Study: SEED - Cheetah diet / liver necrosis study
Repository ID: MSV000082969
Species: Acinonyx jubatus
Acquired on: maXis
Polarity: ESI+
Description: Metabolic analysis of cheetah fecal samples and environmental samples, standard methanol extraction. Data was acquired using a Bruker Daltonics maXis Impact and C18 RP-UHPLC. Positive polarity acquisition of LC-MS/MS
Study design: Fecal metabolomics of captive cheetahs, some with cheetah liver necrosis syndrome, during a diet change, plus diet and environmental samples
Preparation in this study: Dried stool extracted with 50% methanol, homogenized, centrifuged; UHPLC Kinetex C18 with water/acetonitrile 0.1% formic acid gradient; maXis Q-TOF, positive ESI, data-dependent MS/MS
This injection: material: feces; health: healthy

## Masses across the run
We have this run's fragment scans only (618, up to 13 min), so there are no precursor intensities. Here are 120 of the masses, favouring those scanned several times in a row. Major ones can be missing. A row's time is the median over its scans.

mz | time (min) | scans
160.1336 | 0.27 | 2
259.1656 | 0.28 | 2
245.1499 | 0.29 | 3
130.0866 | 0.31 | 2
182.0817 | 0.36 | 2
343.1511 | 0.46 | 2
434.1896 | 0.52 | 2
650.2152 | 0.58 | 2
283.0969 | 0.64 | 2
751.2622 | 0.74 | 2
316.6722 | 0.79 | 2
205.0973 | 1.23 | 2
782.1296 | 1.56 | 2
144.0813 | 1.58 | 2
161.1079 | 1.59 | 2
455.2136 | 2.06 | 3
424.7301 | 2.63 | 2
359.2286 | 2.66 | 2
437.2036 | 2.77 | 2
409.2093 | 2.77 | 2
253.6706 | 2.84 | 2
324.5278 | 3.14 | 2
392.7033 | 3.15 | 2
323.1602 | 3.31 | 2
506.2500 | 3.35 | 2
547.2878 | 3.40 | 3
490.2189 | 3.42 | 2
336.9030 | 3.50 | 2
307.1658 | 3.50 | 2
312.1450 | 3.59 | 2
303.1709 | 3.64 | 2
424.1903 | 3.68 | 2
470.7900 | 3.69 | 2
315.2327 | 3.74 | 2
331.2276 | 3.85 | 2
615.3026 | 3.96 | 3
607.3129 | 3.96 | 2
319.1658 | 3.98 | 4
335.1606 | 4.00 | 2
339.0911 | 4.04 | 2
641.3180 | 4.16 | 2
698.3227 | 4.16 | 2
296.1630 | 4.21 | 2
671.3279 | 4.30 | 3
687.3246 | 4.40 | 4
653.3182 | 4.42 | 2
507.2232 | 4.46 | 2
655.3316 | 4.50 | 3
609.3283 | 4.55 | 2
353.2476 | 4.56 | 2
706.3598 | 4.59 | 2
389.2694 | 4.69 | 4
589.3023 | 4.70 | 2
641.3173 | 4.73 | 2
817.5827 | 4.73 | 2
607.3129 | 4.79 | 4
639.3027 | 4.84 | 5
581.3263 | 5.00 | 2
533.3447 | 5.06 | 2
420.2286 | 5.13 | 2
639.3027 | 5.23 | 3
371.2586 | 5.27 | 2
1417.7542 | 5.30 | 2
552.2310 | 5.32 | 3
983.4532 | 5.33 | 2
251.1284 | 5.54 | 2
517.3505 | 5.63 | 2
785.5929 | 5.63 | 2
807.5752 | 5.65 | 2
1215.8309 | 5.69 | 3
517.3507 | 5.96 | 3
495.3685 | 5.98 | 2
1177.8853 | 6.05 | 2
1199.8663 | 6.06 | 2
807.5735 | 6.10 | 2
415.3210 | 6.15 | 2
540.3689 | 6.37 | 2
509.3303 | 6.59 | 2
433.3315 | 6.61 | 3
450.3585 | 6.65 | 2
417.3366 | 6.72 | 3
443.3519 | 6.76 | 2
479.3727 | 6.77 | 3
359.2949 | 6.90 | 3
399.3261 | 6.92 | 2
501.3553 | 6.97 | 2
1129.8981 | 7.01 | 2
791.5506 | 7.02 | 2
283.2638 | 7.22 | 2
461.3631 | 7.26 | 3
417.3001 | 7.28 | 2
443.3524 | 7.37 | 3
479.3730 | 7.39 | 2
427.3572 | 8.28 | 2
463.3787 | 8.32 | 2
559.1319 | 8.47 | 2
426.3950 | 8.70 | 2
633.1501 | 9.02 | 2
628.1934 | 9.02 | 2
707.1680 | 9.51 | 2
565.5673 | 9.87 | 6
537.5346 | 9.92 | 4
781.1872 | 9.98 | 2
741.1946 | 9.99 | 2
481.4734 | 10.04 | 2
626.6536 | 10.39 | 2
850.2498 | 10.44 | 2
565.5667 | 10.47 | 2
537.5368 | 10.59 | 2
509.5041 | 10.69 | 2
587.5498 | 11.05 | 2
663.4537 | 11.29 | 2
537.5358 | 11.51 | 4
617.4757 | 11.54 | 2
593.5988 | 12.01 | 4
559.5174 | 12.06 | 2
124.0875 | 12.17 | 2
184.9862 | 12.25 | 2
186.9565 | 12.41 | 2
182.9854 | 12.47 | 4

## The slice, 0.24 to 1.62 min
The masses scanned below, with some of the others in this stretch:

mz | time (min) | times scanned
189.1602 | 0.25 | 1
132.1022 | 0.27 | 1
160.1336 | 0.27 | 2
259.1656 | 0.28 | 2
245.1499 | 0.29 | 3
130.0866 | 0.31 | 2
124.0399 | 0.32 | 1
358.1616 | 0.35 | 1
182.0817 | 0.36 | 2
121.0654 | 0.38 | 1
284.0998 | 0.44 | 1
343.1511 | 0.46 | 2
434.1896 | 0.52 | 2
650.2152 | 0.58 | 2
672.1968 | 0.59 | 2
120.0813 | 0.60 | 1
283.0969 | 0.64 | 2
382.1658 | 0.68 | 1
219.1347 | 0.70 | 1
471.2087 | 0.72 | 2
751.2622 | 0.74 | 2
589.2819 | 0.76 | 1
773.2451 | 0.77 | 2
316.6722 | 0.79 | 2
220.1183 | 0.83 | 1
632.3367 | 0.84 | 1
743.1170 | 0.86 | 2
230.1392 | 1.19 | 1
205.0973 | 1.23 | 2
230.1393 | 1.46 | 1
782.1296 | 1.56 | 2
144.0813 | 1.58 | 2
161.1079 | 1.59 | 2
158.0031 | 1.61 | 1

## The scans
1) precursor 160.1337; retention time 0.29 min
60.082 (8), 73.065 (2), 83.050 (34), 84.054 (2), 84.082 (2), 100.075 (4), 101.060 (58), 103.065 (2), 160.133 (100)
Ion formula C8H18NO2+; adduct and structure open. (p = 1.00).
Peaks: 60.082 = C3H10N+ | 73.065 = C4H9O+ | 83.050 = C5H7O+ | 101.060 = C5H9O2+ | 160.133 = C8H18NO2+ (precursor)

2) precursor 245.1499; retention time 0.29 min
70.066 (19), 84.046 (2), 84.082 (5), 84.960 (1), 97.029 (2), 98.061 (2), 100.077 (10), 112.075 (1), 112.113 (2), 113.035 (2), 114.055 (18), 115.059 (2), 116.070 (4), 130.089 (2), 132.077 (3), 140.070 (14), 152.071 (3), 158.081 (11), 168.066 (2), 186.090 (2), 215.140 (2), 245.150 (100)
Ion C11H21N2O4+, likely [M]+ of C11H21N2O4; structure open. (p = 0.90). Likely class: Carboxylic acids and derivatives.
Ranked candidates for C11H21N2O4 [M]+: C[N+](C)(C)C(CO)C(=O)N1CCCC1C(=O)O (in silico) (0.18) | none of these (0.82)
Peaks: 70.066 = C4H8N+ | 84.046 = C4H6NO+ | 84.082 = C5H10N+ | 97.029 = C5H5O2+ | 98.061 = C5H8NO+ | 100.077 = C5H10NO+ | 112.075 = C6H10NO+ | 112.113 = C7H14N+ | 113.035 = C4H5N2O2+ | 114.055 = C5H8NO2+ | 116.070 = C5H10NO2+ | 140.070 = C7H10NO2+ | 152.071 = C8H10NO2+ | 158.081 = C7H12NO3+ | 168.066 = C8H10NO3+ | 215.140 = C10H19N2O3+ | 245.150 = C11H21N2O4+ (precursor)

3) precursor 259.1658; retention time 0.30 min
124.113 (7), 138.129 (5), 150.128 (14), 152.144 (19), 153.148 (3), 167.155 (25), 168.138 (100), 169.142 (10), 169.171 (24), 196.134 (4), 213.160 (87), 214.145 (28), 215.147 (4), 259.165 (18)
Ion C12H23N2O4+, likely [M+H]+ of C12H22N2O4; structure open. (p = 0.95). Likely class: Carboxylic acids and derivatives.
Peaks: 124.113 = C8H14N+ | 138.129 = C9H16N+ | 150.128 = C10H16N+ | 152.144 = C10H18N+ | 167.155 = C10H19N2+ | 168.138 = C10H18NO+ | 169.171 = C10H21N2+ | 213.160 = C11H21N2O2+ | 214.145 = C11H20NO3+ | 259.165 = C12H23N2O4+ (precursor)

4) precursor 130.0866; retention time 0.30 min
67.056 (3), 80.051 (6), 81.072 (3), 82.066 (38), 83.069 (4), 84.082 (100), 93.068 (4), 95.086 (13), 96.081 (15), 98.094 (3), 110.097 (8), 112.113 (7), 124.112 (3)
Ion C6H12NO2+, likely [M+H]+ of C6H11NO2; structure open. (p = 0.88). Likely class: Carboxylic acids and derivatives. This scan alone may not settle the call.
Ranked candidates for C6H11NO2 [M+H]+: N-Methyl-L-proline, CN1CCCC1C(=O)O (0.10) | none of these (0.90)
Peaks: 80.051 = C5H6N+ | 82.066 = C5H8N+ | 84.082 = C5H10N+

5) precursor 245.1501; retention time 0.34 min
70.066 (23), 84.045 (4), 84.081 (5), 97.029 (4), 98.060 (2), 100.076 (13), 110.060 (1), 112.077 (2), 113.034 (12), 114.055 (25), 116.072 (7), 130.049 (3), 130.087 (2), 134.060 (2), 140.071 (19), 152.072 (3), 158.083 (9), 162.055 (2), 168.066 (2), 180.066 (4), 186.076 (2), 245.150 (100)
Ion C11H21N2O4+, likely [M]+ of C11H21N2O4; structure open. (p = 0.91). Likely class: Carboxylic acids and derivatives.
Ranked candidates for C11H21N2O4 [M]+: C[N+](C)(C)C(CO)C(=O)N1CCCC1C(=O)O (in silico) (0.18) | none of these (0.82)
Peaks: 70.066 = C4H8N+ | 84.045 = C4H6NO+ | 84.081 = C5H10N+ | 97.029 = C5H5O2+ | 98.060 = C5H8NO+ | 100.076 = C5H10NO+ | 110.060 = C6H8NO+ | 113.034 = C4H5N2O2+ | 114.055 = C5H8NO2+ | 116.072 = C5H10NO2+ | 130.049 = C5H8NO3+ | 130.087 = C6H12NO2+ | 134.060 = C8H8NO+ | 140.071 = C7H10NO2+ | 152.072 = C8H10NO2+ | 158.083 = C7H12NO3+ | 168.066 = C8H10NO3+ | 186.076 = C8H12NO4+ | 245.150 = C11H21N2O4+ (precursor)

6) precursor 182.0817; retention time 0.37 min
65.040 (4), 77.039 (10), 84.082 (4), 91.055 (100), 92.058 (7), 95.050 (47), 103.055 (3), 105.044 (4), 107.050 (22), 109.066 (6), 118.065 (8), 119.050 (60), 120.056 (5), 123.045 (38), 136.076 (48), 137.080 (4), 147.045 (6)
[M+H]+, C9H11NO3, NC(Cc1ccc(O)cc1)C(=O)O, Tyrosine [level 2]. Class: Carboxylic acids and derivatives.
Peaks: 77.039 = C6H5+ phenyl | 91.055 = C7H7+ benzyl/tropylium | 95.050 = C6H7O+ | 107.050 = C7H7O+ hydroxybenzyl | 119.050 = C8H7O+ | 123.045 = C7H7O2+ | 136.076 = C8H10NO+ tyrosine immonium | 147.045 = C9H7O2+

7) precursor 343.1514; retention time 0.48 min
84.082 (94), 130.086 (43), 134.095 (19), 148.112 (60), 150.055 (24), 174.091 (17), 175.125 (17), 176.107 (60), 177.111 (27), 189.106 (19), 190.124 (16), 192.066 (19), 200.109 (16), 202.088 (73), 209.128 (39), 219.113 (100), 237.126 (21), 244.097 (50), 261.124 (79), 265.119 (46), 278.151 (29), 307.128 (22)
Ion C15H23N2O7+, likely [M+H]+ of C15H22N2O7; structure open. (p = 0.87). Likely class: Carboxylic acids and derivatives.
Ranked candidates for C15H22N2O7 [M+H]+: NC(CCCCn1c(C(=O)O)ccc1C1OCC(O)C1O)C(=O)O (in silico) (0.13) | none of these (0.87)
Peaks: 84.082 = C5H10N+ | 130.086 = C6H12NO2+ | 148.112 = C10H14N+ | 150.055 = C8H8NO2+ | 176.107 = C11H14NO+ | 190.124 = C12H16NO+ | 192.066 = C10H10NO3+ | 209.128 = C11H17N2O2+ | 219.113 = C12H15N2O2+ | 244.097 = C14H14NO3+ | 261.124 = C14H17N2O3+ | 265.119 = C13H17N2O4+

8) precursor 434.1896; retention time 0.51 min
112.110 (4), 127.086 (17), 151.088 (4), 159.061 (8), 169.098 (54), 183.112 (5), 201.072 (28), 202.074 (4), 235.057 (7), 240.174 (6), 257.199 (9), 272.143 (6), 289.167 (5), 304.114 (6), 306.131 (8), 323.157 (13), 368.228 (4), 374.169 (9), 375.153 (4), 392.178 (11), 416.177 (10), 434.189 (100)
Ion C17H32N5O4S2+, likely [M+H]+ of C17H31N5O4S2; structure open. (p = 0.84). Likely class: Carboxylic acids and derivatives.
Peaks: 127.086 = C6H11N2O+ | 169.098 = C8H13N2O2+ | 257.199 = C12H25N4O2+ | 272.143 = C12H22N3O2S+ | 306.131 = C12H24N3O2S2+ | 323.157 = C12H27N4O2S2+ | 374.169 = C15H28N5O2S2+ | 375.153 = C15H27N4O3S2+ | 392.178 = C15H30N5O3S2+ | 434.189 = C17H32N5O4S2+ (precursor)

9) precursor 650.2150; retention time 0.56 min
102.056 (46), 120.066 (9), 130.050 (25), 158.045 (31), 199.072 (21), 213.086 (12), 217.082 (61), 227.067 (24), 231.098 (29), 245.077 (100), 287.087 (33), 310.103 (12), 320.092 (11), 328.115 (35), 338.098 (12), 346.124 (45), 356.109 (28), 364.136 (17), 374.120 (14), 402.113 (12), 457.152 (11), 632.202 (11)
Ion C24H36N5O16+, likely [M+H]+ of C24H35N5O16; structure open. (p = 0.96).
Ranked candidates for C24H35N5O16 [M+H]+: CC(=O)NC(CC(=O)O)C(=O)NC(CCC(=O)O)C(=O)NC(CC(=O)O)C(=O)NC(CCC(=O)O)C(=O)NC(C(=O)O)C(C)O (in silico) (0.19) | none of these (0.81)
Peaks: 102.056 = C4H8NO2+ | 120.066 = C4H10NO3+ | 130.050 = C5H8NO3+ | 158.045 = C6H8NO4+ | 199.072 = C8H11N2O4+ | 217.082 = C6H11N5O4+• | 227.067 = C9H11N2O5+ | 231.098 = C9H15N2O5+ | 245.077 = C9H13N2O6+ | 328.115 = C13H18N3O7+ | 338.098 = C14H16N3O7+ | 346.124 = C13H20N3O8+ | 356.109 = C14H18N3O8+ | 364.136 = C13H22N3O9+ | 374.120 = C14H20N3O9+ | 402.113 = C10H20N5O12+ | 457.152 = C12H29N2O16+

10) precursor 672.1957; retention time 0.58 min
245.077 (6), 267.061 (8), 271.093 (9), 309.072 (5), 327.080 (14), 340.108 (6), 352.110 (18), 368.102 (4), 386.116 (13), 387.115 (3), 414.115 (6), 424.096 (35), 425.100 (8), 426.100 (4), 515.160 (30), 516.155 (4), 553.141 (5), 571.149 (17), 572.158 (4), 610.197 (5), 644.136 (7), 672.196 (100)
Appears at about the same time as scan 9, and the two masses fit one molecule, C24H35N5O16, as [M+H]+ there and [M+Na]+ here. That would make the ion C24H35N5NaO16+.
Ranked candidates for C24H35N5O16 [M+Na]+: CC(=O)NC(CC(=O)O)C(=O)NC(CCC(=O)O)C(=O)NC(CC(=O)O)C(=O)NC(CCC(=O)O)C(=O)NC(C(=O)O)C(C)O (in silico) (0.22) | none of these (0.78)
Peaks: 245.077 = C9H13N2O6+ | 271.093 = C11H15N2O6+ | 386.116 = C10H20N5O11+ | 571.149 = C20H28N4NaO14+ | 572.158 = C20H29N4NaO14+• | 610.197 = C23H33N5NaO13+ | 672.196 = C24H35N5NaO16+ (precursor)

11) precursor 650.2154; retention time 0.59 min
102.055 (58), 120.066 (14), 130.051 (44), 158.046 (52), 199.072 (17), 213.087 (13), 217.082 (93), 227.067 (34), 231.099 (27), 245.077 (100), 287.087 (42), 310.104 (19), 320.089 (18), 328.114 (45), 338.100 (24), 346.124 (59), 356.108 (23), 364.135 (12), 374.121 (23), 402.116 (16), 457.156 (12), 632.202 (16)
Ion C24H36N5O16+, likely [M+H]+ of C24H35N5O16; structure open. (p = 0.96).
Ranked candidates for C24H35N5O16 [M+H]+: CC(=O)NC(CC(=O)O)C(=O)NC(CCC(=O)O)C(=O)NC(CC(=O)O)C(=O)NC(CCC(=O)O)C(=O)NC(C(=O)O)C(C)O (in silico) (0.19) | none of these (0.81)
Peaks: 102.055 = C4H8NO2+ | 120.066 = C4H10NO3+ | 130.051 = C5H8NO3+ | 199.072 = C8H11N2O4+ | 213.087 = C9H13N2O4+ | 217.082 = C8H13N2O5+ | 227.067 = C9H11N2O5+ | 231.099 = C9H15N2O5+ | 245.077 = C9H13N2O6+ | 310.104 = C13H16N3O6+ | 320.089 = C14H14N3O6+ | 328.114 = C13H18N3O7+ | 338.100 = C14H16N3O7+ | 346.124 = C13H20N3O8+ | 364.135 = C13H22N3O9+ | 374.121 = C14H20N3O9+ | 402.116 = C15H20N3O10+

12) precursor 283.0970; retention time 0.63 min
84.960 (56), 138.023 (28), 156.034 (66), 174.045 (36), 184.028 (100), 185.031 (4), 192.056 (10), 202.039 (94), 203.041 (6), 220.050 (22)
Likely calcium adduct ion: CaC11H19N2O4+. (p = 0.78)

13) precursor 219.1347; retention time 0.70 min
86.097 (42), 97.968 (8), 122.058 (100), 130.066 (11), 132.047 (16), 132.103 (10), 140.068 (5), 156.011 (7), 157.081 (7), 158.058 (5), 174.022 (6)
Ion C9H19N2O4+, likely [M+H]+ of C9H18N2O4; structure open. (p = 0.99). Likely class: Carboxylic acids and derivatives.
Peaks: 86.097 = C5H12N+ | 130.066 = C9H8N+ | 132.103 = C6H14NO2+

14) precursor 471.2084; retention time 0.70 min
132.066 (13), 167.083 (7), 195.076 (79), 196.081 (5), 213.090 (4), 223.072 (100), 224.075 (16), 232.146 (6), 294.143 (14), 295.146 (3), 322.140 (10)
Low-mass fragments fit 132.066 C5H10NO3+. Ranked ion formulas (unconfirmed): C20H31N4O9+, score 0.09.

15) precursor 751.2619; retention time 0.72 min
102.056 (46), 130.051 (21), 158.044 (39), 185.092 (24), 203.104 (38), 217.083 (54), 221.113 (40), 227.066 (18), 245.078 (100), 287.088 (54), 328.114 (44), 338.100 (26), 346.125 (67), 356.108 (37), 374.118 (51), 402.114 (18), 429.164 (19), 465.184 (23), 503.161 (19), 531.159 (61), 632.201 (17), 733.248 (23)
Low-mass fragments fit 102.056 C4H8NO2+.

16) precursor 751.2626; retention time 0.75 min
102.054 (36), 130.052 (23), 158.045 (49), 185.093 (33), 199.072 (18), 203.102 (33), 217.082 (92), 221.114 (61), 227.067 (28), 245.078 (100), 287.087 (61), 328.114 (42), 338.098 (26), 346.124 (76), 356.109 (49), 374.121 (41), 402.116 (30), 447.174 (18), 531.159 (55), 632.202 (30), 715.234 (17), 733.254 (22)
Best formula C38H35FN8O8 as [M+H]+; not identified further.
Peaks: 158.045 = C6H8NO4+ | 221.114 = C8H17N2O5+ | 227.067 = C9H11N2O5+ | 733.254 = C38H34FN8O7+

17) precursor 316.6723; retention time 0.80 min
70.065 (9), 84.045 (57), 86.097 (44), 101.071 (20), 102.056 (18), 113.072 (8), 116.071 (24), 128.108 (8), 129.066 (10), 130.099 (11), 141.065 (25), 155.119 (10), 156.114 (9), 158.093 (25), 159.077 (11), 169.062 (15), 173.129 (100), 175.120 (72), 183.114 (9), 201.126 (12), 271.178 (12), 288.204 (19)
Low-mass fragments fit 116.071 C5H10NO2+, 113.072 C5H9N2O+, 101.071 C4H9N2O+, 86.097 C5H12N+, 84.045 C4H6NO+, 70.065 C4H8N+. Often a marker: 86.097 (leucine or isoleucine immonium), 84.045 (glutamate or glutamine fragment); isomers are possible.

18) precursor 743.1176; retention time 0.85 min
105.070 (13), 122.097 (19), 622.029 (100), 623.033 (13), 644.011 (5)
Low-mass fragments fit 122.097 C8H12N+, 105.070 C8H9+.

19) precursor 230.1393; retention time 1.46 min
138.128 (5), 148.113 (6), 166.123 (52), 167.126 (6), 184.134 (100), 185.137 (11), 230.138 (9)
Ion C11H20NO4+, likely [M+H]+ of C11H19NO4; structure open. (p = 0.99). Likely class: Carboxylic acids and derivatives.
Peaks: 138.128 = C9H16N+ | 148.113 = C10H14N+ | 166.123 = C10H16NO+ | 184.134 = C10H18NO2+ | 230.138 = C11H20NO4+ (precursor)

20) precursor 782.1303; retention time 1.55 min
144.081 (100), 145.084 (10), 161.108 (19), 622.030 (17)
Low-mass fragments fit 161.108 C10H13N2+, 144.081 C10H10N+.

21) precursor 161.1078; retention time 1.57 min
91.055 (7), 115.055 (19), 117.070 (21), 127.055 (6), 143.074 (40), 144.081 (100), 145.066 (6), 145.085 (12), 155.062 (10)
Likely Tryptamine, NCCc1c[nH]c2ccccc12 (C10H12N2, [M+H]+). (p = 0.83). Likely class: Indoles and derivatives.
Ranked candidates for C10H12N2 [M+H]+: Tryptamine, NCCc1c[nH]c2ccccc12 (0.83) | none of these (0.17)
Peaks: 91.055 = C7H7+ | 115.055 = C9H7+ | 117.070 = C9H9+ | 143.074 = C10H9N+• | 144.081 = C10H10N+

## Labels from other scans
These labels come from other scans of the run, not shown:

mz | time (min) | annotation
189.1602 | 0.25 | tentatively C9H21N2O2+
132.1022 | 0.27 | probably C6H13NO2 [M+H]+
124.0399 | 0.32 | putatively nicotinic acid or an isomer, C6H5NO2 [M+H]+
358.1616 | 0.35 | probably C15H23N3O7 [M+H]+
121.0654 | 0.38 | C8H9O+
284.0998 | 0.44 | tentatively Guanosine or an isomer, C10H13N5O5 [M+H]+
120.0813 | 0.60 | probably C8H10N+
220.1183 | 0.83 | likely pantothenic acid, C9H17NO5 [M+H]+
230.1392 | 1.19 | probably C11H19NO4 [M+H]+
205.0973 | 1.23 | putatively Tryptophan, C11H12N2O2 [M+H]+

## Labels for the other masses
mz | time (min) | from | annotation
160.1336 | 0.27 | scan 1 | C8H18NO2+
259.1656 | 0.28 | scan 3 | probably C12H22N2O4 [M+H]+
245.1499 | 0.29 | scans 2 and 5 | probably C11H21N2O4 [M]+
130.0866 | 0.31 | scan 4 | probably C6H11NO2 [M+H]+
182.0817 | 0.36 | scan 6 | putatively Tyrosine, C9H11NO3 [M+H]+
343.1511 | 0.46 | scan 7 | probably C15H22N2O7 [M+H]+
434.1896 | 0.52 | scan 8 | probably C17H31N5O4S2 [M+H]+
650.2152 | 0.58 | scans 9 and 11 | probably C24H35N5O16 [M+H]+
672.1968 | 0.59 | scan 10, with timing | probably [M+Na]+ of the molecule that gives 650.2152 (C24H35N5O16)
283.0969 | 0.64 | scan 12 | probably a calcium adduct ion
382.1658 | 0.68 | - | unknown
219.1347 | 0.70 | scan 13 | probably C9H18N2O4 [M+H]+
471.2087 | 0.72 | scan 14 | unknown
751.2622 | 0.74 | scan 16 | probably C38H35FN8O8 [M+H]+
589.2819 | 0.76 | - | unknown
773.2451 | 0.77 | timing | probably [M+Na]+ of the molecule that gives 751.2622 (C38H35FN8O8)
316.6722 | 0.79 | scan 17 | unknown
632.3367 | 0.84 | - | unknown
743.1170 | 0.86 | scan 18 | unknown
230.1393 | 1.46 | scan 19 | probably C11H19NO4 [M+H]+
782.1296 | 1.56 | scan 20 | unknown
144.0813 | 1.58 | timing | probably [M+H-NH3]+ of the molecule that gives 161.1079 (likely Tryptamine)
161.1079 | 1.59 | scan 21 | likely Tryptamine, C10H12N2 [M+H]+
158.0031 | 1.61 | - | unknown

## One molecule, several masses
- At 0.58 min, 2 masses probably come from one molecule, C24H35N5O16: 650.2152 [M+H]+ and 672.1968 [M+Na]+.
- At 0.74 min, 2 masses probably come from one molecule, C38H35FN8O8: 751.2622 [M+H]+ and 773.2451 [M+Na]+.
- At 1.59 min, 2 masses probably come from one molecule, likely Tryptamine (C10H12N2): 161.1079 [M+H]+ and 144.0813 [M+H-NH3]+.